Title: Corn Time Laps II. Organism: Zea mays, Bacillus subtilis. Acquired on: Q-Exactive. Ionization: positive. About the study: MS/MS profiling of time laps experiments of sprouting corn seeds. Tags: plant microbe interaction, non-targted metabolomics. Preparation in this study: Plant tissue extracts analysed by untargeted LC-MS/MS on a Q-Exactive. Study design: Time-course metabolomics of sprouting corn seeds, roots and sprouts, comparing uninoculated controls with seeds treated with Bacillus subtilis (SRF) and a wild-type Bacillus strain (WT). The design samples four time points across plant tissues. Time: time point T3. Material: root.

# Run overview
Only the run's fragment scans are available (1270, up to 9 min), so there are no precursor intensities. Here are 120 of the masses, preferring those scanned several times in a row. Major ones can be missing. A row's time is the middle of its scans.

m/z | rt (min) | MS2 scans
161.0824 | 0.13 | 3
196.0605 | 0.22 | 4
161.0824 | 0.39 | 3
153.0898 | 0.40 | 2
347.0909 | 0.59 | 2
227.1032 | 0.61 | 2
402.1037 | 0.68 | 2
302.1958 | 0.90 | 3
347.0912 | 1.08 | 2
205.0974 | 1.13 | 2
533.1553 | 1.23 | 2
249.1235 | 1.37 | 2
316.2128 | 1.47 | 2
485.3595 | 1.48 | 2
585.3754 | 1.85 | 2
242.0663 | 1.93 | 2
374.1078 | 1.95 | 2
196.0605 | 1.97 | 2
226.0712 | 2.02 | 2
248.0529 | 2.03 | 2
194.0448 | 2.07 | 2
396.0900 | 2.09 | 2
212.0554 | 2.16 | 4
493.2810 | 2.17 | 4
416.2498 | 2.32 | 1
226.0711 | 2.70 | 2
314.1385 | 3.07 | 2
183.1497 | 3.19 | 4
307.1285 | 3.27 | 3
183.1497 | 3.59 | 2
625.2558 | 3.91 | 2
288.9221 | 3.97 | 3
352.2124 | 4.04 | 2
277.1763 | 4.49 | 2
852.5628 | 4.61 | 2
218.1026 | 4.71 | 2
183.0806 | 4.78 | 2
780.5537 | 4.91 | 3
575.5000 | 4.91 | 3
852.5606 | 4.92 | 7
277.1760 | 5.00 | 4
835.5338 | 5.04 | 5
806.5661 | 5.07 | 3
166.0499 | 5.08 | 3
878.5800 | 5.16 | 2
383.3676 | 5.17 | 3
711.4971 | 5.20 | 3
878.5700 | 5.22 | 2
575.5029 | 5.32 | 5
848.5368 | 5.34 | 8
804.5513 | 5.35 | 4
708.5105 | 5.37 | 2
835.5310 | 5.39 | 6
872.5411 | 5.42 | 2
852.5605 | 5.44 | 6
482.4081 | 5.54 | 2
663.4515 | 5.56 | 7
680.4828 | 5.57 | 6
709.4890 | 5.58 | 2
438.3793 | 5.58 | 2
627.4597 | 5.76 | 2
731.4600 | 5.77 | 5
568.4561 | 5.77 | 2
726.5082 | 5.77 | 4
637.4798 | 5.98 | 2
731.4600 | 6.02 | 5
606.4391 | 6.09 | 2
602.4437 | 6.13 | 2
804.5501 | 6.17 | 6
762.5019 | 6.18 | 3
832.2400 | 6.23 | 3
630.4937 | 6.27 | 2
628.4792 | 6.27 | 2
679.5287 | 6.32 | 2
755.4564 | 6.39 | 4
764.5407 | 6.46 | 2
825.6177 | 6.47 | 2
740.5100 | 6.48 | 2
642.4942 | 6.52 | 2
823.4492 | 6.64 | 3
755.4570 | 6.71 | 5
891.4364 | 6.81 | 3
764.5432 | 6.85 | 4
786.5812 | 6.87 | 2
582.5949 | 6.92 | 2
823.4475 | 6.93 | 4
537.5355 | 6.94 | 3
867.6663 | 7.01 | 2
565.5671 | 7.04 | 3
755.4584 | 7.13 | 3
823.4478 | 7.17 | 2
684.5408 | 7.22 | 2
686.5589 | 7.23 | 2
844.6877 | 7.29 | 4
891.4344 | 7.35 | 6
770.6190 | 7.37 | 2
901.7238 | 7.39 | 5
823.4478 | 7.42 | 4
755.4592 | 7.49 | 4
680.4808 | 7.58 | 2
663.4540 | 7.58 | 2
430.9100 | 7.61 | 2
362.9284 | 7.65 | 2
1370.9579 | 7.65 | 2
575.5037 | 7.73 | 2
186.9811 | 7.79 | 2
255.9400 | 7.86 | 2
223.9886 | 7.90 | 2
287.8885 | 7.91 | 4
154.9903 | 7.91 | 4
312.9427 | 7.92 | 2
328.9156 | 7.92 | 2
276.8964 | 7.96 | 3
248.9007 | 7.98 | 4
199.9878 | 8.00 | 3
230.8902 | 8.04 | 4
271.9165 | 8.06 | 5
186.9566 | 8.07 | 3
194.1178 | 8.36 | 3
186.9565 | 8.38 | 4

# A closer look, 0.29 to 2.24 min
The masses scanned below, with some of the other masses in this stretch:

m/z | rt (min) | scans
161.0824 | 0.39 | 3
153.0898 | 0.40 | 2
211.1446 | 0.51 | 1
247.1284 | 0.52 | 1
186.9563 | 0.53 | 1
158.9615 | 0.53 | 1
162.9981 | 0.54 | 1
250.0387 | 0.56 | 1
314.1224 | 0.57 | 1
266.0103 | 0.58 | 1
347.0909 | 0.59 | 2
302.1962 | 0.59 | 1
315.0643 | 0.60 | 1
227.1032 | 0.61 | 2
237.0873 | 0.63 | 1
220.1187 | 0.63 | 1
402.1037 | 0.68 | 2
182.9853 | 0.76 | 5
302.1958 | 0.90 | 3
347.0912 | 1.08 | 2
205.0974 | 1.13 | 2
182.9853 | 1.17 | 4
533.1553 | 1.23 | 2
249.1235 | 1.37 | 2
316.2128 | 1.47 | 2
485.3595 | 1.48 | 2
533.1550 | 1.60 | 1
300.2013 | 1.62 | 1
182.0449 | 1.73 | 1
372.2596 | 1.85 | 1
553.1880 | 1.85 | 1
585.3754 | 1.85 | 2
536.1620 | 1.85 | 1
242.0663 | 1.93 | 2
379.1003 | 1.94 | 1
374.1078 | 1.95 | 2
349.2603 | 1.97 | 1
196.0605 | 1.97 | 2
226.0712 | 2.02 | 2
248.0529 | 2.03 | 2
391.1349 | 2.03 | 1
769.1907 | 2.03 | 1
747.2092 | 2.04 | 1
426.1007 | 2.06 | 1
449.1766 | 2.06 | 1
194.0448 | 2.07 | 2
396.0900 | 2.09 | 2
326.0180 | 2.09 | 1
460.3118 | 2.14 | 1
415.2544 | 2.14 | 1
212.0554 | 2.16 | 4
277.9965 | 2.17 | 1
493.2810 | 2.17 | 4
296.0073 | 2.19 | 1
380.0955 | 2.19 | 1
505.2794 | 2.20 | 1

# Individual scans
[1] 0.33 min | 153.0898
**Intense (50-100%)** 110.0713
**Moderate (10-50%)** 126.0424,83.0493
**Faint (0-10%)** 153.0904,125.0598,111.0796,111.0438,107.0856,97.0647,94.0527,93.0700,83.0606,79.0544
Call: Likely formula C9H12O2 ([M+H]+, ion C9H13O2+).

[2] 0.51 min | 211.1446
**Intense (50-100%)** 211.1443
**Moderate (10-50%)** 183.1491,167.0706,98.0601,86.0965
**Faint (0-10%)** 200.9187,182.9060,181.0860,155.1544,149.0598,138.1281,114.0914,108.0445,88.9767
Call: Tentatively Cyclo(proline-leucine), CC(C)CC1NC(=O)C2CCCN2C1=O or a related isomer (C11H18N2O2, [M+H]+). Likely class: Carboxylic acids and derivatives.
Annotated peaks:
- 211.1443 precursor
- 183.1491 C10H19N2O+ (loss of CO)
- 155.1544 C9H19N2+ (loss of C2O2)
- 138.1281 C9H16N+ (loss of C2H3NO2)
- 114.0914 C6H12NO+ (loss of C5H7NO)
- 98.0601 C5H8NO+ (loss of C6H11NO)
- 86.0965 C5H12N+ (loss of C6H7NO2)

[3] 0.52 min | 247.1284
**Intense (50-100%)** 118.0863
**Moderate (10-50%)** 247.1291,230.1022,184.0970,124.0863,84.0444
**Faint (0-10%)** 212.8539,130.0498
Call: Likely gamma-glutamylvaline, CC(C)C(NC(=O)CCC(N)C(=O)O)C(=O)O (C10H18N2O5, [M+H]+). Likely class: Carboxylic acids and derivatives.
Possible structures for C10H18N2O5 [M+H]+ (probability):
- gamma-glutamylvaline, CC(C)C(NC(=O)CCC(N)C(=O)O)C(=O)O: 0.70
- 2-amino-5-[[(1S)-1-carboxybutyl]amino]-5-oxopentanoic acid, CCCC(NC(=O)CCC(N)C(=O)O)C(=O)O: 0.08
- none of these: 0.22
Annotated peaks:
- 247.1291 precursor
- 230.1022 C10H16NO5+ (loss of NH3)
- 184.0970 C9H14NO3+ (loss of CH5NO2)
- 130.0498 C5H8NO3+ from *C(=O)CCC(N)C(=O)O
- 118.0863 C5H12NO2+ from *NC(C(=O)O)C(C)C
- 84.0444 C4H6NO+ (loss of C6H13NO4)

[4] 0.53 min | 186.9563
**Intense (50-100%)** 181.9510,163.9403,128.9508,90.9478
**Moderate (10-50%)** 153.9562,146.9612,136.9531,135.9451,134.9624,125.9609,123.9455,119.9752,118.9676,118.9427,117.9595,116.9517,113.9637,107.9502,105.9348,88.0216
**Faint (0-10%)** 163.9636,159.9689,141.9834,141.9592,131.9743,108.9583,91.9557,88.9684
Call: Reads as inorganic or metal-containing ion.

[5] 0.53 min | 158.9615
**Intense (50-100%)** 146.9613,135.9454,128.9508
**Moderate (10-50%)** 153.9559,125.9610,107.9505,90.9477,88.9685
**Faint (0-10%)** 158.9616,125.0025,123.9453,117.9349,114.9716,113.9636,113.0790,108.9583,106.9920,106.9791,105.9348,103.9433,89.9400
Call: Reads as salt cluster ion.

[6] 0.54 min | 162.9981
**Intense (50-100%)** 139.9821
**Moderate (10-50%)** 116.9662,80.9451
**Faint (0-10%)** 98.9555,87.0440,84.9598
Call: Reads as inorganic or metal-containing ion.

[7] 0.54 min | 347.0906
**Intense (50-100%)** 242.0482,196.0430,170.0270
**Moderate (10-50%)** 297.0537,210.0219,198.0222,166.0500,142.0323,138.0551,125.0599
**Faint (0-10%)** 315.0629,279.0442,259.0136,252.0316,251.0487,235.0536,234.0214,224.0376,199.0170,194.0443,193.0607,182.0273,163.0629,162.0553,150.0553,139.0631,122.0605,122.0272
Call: Likely formula C13H18N2O7S ([M+H]+, ion C13H19N2O7S+).
Annotated peaks:
- 297.0537 C12H13N2O5S+
- 251.0487 C11H11N2O3S+
- 242.0482 C10H12NO4S+ (loss of C3H7NO3)
- 235.0536 C11H11N2O2S+
- 210.0219 C9H8NO3S+ (loss of C4H11NO4)
- 198.0222 C8H8NO3S+ (loss of C5H11NO4)
- 196.0430 C9H10NO2S+ (loss of C4H9NO5)
- 194.0443 C9H8NO4+ (loss of C4H11NO3S)
- 170.0270 C7H8NO2S+ (loss of C6H11NO5)
- 166.0500 C8H8NO3+ (loss of C5H11NO4S)
- 150.0553 C8H8NO2+ (loss of C5H11NO5S)
- 142.0323 C6H8NOS+
- 138.0551 C7H8NO2+
- 125.0599 C7H9O2+

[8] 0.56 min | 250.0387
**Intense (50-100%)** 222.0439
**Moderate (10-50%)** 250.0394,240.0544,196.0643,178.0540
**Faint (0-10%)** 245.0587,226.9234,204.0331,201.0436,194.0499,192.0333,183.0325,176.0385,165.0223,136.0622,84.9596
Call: Reads as calcium adduct ion (CaC10H12NO4+).

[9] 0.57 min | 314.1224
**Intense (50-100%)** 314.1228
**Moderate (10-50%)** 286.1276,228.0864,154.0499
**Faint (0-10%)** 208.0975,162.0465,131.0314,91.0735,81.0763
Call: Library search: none. Formula candidates: C14H20NO7+, score 0.26. Mass differences fit CO to 286.1276. Fragments with one fitting formula: 154.0499 C7H8NO3+.

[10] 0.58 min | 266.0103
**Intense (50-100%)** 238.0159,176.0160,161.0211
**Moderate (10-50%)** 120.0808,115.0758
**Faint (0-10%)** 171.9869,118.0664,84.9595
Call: Reads as iron adduct ion (FeC10H12NO4+). A better scan would help confirm this.

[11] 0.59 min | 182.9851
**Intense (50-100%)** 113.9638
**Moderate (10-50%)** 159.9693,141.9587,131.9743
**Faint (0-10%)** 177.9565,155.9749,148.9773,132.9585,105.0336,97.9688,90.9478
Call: Reads as inorganic or metal-containing ion.

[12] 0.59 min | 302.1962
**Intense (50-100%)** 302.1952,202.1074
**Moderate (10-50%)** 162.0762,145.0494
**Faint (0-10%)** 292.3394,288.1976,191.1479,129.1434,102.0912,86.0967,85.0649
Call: Likely CC1(C)CC(O)CC(C)(C)N1CCOC(=O)CCC(=O)O (C15H27NO5, [M+H]+).
Possible structures for C15H27NO5 [M+H]+ (probability):
- CC1(C)CC(O)CC(C)(C)N1CCOC(=O)CCC(=O)O: 0.72
- none of these: 0.28
Annotated peaks:
- 302.1952 precursor
- 202.1074 C9H16NO4+ (loss of C6H12O)
- 162.0762 C6H12NO4+ (loss of C9H16O)
- 145.0494 C6H9O4+ from *CCOC(=O)CCC(=O)O
- 102.0912 C5H12NO+
- 86.0967 C5H12N+
- 85.0649 C5H9O+

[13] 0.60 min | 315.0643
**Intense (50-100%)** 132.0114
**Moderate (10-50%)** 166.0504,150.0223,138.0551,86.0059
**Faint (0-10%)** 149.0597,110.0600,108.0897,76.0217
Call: Tentative composition C12H15N2O6S+.
Annotated peaks:
- 166.0504 C8H8NO3+ (loss of C4H7NO3S)
- 150.0223 C4H8NO3S+ (loss of C8H7NO3)
- 149.0597 C9H9O2+ (loss of C3H6N2O4S)
- 138.0551 C7H8NO2+ (loss of C5H7NO4S)
- 132.0114 C4H6NO2S+ (loss of C8H9NO4)
- 110.0600 C6H8NO+
- 86.0059 C3H4NS+
- 76.0217 C2H6NS+

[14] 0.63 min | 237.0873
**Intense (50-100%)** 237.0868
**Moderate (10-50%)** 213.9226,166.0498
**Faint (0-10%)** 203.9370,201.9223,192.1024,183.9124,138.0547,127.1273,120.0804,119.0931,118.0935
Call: Likely formula C11H12N2O4 ([M+H]+, ion C11H13N2O4+). A better scan would help confirm this.
Annotated peaks:
- 237.0868 precursor
- 166.0498 C8H8NO3+ (loss of C3H5NO)
- 138.0547 C7H8NO2+ (loss of C4H5NO2)
- 120.0804 C8H10N+ (loss of C3H3NO4)

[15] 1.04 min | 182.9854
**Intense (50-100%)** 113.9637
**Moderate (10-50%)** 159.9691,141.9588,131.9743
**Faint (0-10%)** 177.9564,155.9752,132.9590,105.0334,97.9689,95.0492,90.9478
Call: Reads as inorganic or metal-containing ion.

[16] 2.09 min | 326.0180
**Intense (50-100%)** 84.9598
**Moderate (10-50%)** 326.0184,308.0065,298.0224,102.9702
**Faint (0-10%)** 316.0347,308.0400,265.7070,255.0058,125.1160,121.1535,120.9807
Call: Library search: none. No formula scored well. Mass differences fit H2O to 308.0065, CO to 298.0224.

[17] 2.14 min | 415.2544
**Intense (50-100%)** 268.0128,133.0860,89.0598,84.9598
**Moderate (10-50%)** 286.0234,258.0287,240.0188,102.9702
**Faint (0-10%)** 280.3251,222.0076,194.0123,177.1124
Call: Likely Nonaethylene glycol, OCCOCCOCCOCCOCCOCCOCCOCCOCCO (C18H38O10, [M+H]+). Much of the strong signal is not assigned to this ion.

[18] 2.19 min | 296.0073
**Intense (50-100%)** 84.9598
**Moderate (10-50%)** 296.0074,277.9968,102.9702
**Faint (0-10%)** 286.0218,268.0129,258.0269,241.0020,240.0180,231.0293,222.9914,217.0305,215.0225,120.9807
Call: Reads as inorganic or metal-containing ion. A better scan would help confirm this.

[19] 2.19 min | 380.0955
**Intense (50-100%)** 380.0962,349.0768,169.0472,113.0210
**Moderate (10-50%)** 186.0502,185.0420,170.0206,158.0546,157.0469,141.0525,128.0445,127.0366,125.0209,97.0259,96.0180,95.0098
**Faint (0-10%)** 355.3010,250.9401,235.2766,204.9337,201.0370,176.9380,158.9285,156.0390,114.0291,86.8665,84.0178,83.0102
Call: Likely formula C15H19NO9 ([M+Na]+, ion C15H19NNaO9+).
Possible structures for C15H19NO9 [M+Na]+ (probability):
- CON1C(=O)C(OC2OC(CO)C(O)C(O)C2O)Oc2ccccc21: 0.45
- none of these: 0.55
Annotated peaks:
- 380.0962 precursor
- 349.0768 C14H16NNaO8+•
- 201.0370 C6H10NaO6+ (loss of C9H9NO3)
- 185.0420 C6H10NaO5+ (loss of C9H9NO4)
- 170.0206 C8H5NNaO2+
- 169.0472 C6H10NaO4+
- 157.0469 C5H10NaO4+
- 141.0525 C5H10NaO3+
- 127.0366 C4H8NaO3+
- 125.0209 C4H6NaO3+
- 113.0210 C3H6NaO3+
- 97.0259 C3H6NaO2+
- 95.0098 C3H4NaO2+
- 83.0102 C2H4NaO2+

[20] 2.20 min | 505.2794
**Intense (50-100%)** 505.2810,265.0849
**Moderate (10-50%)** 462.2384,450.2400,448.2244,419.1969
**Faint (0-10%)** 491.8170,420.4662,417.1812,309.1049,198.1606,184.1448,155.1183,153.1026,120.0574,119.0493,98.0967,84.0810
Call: Tentative composition C29H37N4O4+.
Annotated peaks:
- 505.2810 precursor
- 462.2384 C27H32N3O4+ (loss of C2H5N)
- 450.2400 C26H32N3O4+ (loss of C3H5N)
- 448.2244 C26H30N3O4+ (loss of C3H7N)
- 419.1969 C25H27N2O4+ (loss of C4H10N2)
- 417.1812 C25H25N2O4+ (loss of C4H12N2)
- 265.0849 C15H11N3O2+•
- 198.1606 C10H20N3O+
- 184.1448 C9H18N3O+
- 155.1183 C8H15N2O+
- 153.1026 C8H13N2O+
- 119.0493 C8H7O+
- 98.0967 C6H12N+
- 84.0810 C5H10N+

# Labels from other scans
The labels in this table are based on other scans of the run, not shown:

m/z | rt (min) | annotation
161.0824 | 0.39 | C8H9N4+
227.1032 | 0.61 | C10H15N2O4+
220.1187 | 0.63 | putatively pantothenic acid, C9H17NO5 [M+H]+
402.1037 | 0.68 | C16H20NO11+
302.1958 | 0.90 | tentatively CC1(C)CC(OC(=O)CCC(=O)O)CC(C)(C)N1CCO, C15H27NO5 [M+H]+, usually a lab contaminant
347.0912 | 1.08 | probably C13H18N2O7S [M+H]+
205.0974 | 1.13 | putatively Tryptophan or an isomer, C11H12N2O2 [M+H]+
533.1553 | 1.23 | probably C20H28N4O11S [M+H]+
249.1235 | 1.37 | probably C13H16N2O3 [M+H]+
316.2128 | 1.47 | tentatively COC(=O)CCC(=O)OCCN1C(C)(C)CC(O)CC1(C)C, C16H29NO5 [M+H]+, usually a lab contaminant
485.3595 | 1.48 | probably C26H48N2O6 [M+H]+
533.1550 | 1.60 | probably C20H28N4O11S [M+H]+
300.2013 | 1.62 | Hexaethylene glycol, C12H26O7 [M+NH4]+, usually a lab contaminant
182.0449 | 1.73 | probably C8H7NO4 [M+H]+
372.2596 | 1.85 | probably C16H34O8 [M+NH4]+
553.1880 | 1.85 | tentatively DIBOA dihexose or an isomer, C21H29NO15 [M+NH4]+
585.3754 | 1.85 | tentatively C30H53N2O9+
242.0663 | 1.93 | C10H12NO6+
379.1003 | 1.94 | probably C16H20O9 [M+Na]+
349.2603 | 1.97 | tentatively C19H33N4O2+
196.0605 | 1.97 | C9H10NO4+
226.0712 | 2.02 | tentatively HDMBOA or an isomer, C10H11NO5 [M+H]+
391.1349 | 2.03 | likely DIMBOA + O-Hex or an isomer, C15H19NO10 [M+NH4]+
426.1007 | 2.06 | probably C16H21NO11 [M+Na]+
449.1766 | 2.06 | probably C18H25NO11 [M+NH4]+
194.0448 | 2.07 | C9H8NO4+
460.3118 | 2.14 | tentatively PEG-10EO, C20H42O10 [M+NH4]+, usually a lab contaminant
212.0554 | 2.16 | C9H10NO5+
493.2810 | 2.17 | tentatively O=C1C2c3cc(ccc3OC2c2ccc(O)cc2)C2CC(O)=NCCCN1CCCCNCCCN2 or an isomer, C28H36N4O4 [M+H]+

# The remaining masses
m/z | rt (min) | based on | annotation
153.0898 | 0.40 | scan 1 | probably C9H12O2 [M+H]+
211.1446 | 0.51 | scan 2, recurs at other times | tentatively Cyclo(proline-leucine) or an isomer, C11H18N2O2 [M+H]+ (perhaps background, or a peak's tail)
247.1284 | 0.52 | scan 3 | likely gamma-glutamylvaline, C10H18N2O5 [M+H]+
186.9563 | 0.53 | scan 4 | probably an inorganic or metal-containing ion
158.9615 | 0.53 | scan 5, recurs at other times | probably a salt cluster ion (perhaps background, or a peak's tail)
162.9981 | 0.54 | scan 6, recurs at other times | probably an inorganic or metal-containing ion (perhaps background, or a peak's tail)
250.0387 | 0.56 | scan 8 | probably a calcium adduct ion
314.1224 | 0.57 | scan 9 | no label
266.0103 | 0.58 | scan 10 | probably an iron adduct ion
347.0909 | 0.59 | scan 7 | probably C13H18N2O7S [M+H]+
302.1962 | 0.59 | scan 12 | likely CC1(C)CC(O)CC(C)(C)N1CCOC(=O)CCC(=O)O, C15H27NO5 [M+H]+, usually a lab contaminant
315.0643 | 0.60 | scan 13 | tentatively C12H15N2O6S+
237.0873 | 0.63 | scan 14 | probably C11H12N2O4 [M+H]+
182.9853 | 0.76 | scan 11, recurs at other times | probably an inorganic or metal-containing ion (perhaps background, or a peak's tail)
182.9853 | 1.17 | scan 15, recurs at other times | probably an inorganic or metal-containing ion (perhaps background, or a peak's tail)
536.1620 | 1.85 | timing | probably [M+H]+ of the molecule that gives 553.1880 (tentatively DIBOA dihexose or an isomer)
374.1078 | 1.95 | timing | probably [M+H]+ of the molecule that gives 391.1349 (likely DIMBOA + O-Hex or an isomer)
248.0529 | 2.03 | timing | probably [M+Na]+ of the molecule that gives 226.0712 (tentatively HDMBOA or an isomer)
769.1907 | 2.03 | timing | probably [2M+Na]+ of the molecule that gives 391.1349 (likely DIMBOA + O-Hex or an isomer)
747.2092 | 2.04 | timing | probably [2M+H]+ of the molecule that gives 391.1349 (likely DIMBOA + O-Hex or an isomer)
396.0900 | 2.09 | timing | probably [M+Na]+ of the molecule that gives 391.1349 (likely DIMBOA + O-Hex or an isomer)
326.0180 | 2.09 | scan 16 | no label
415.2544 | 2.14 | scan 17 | likely Nonaethylene glycol, C18H38O10 [M+H]+ (the spectrum may be mixed), usually a lab contaminant
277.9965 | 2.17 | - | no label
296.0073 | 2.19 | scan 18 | probably an inorganic or metal-containing ion
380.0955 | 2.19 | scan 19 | probably C15H19NO9 [M+Na]+
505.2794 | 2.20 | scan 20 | tentatively C29H37N4O4+

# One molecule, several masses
- At 1.85 min, 2 masses probably come from one molecule, tentatively DIBOA dihexose or an isomer (C21H29NO15): 553.1880 [M+NH4]+ and 536.1620 [M+H]+.
- At 2.02 min, 2 masses probably come from one molecule, tentatively HDMBOA or an isomer (C10H11NO5): 226.0712 [M+H]+ and 248.0529 [M+Na]+.
- At 2.03 min, 5 masses probably come from one molecule, likely DIMBOA + O-Hex or an isomer (C15H19NO10): 391.1349 [M+NH4]+, 374.1078 [M+H]+, 396.0900 [M+Na]+, 747.2092 [2M+H]+ and 769.1907 [2M+Na]+.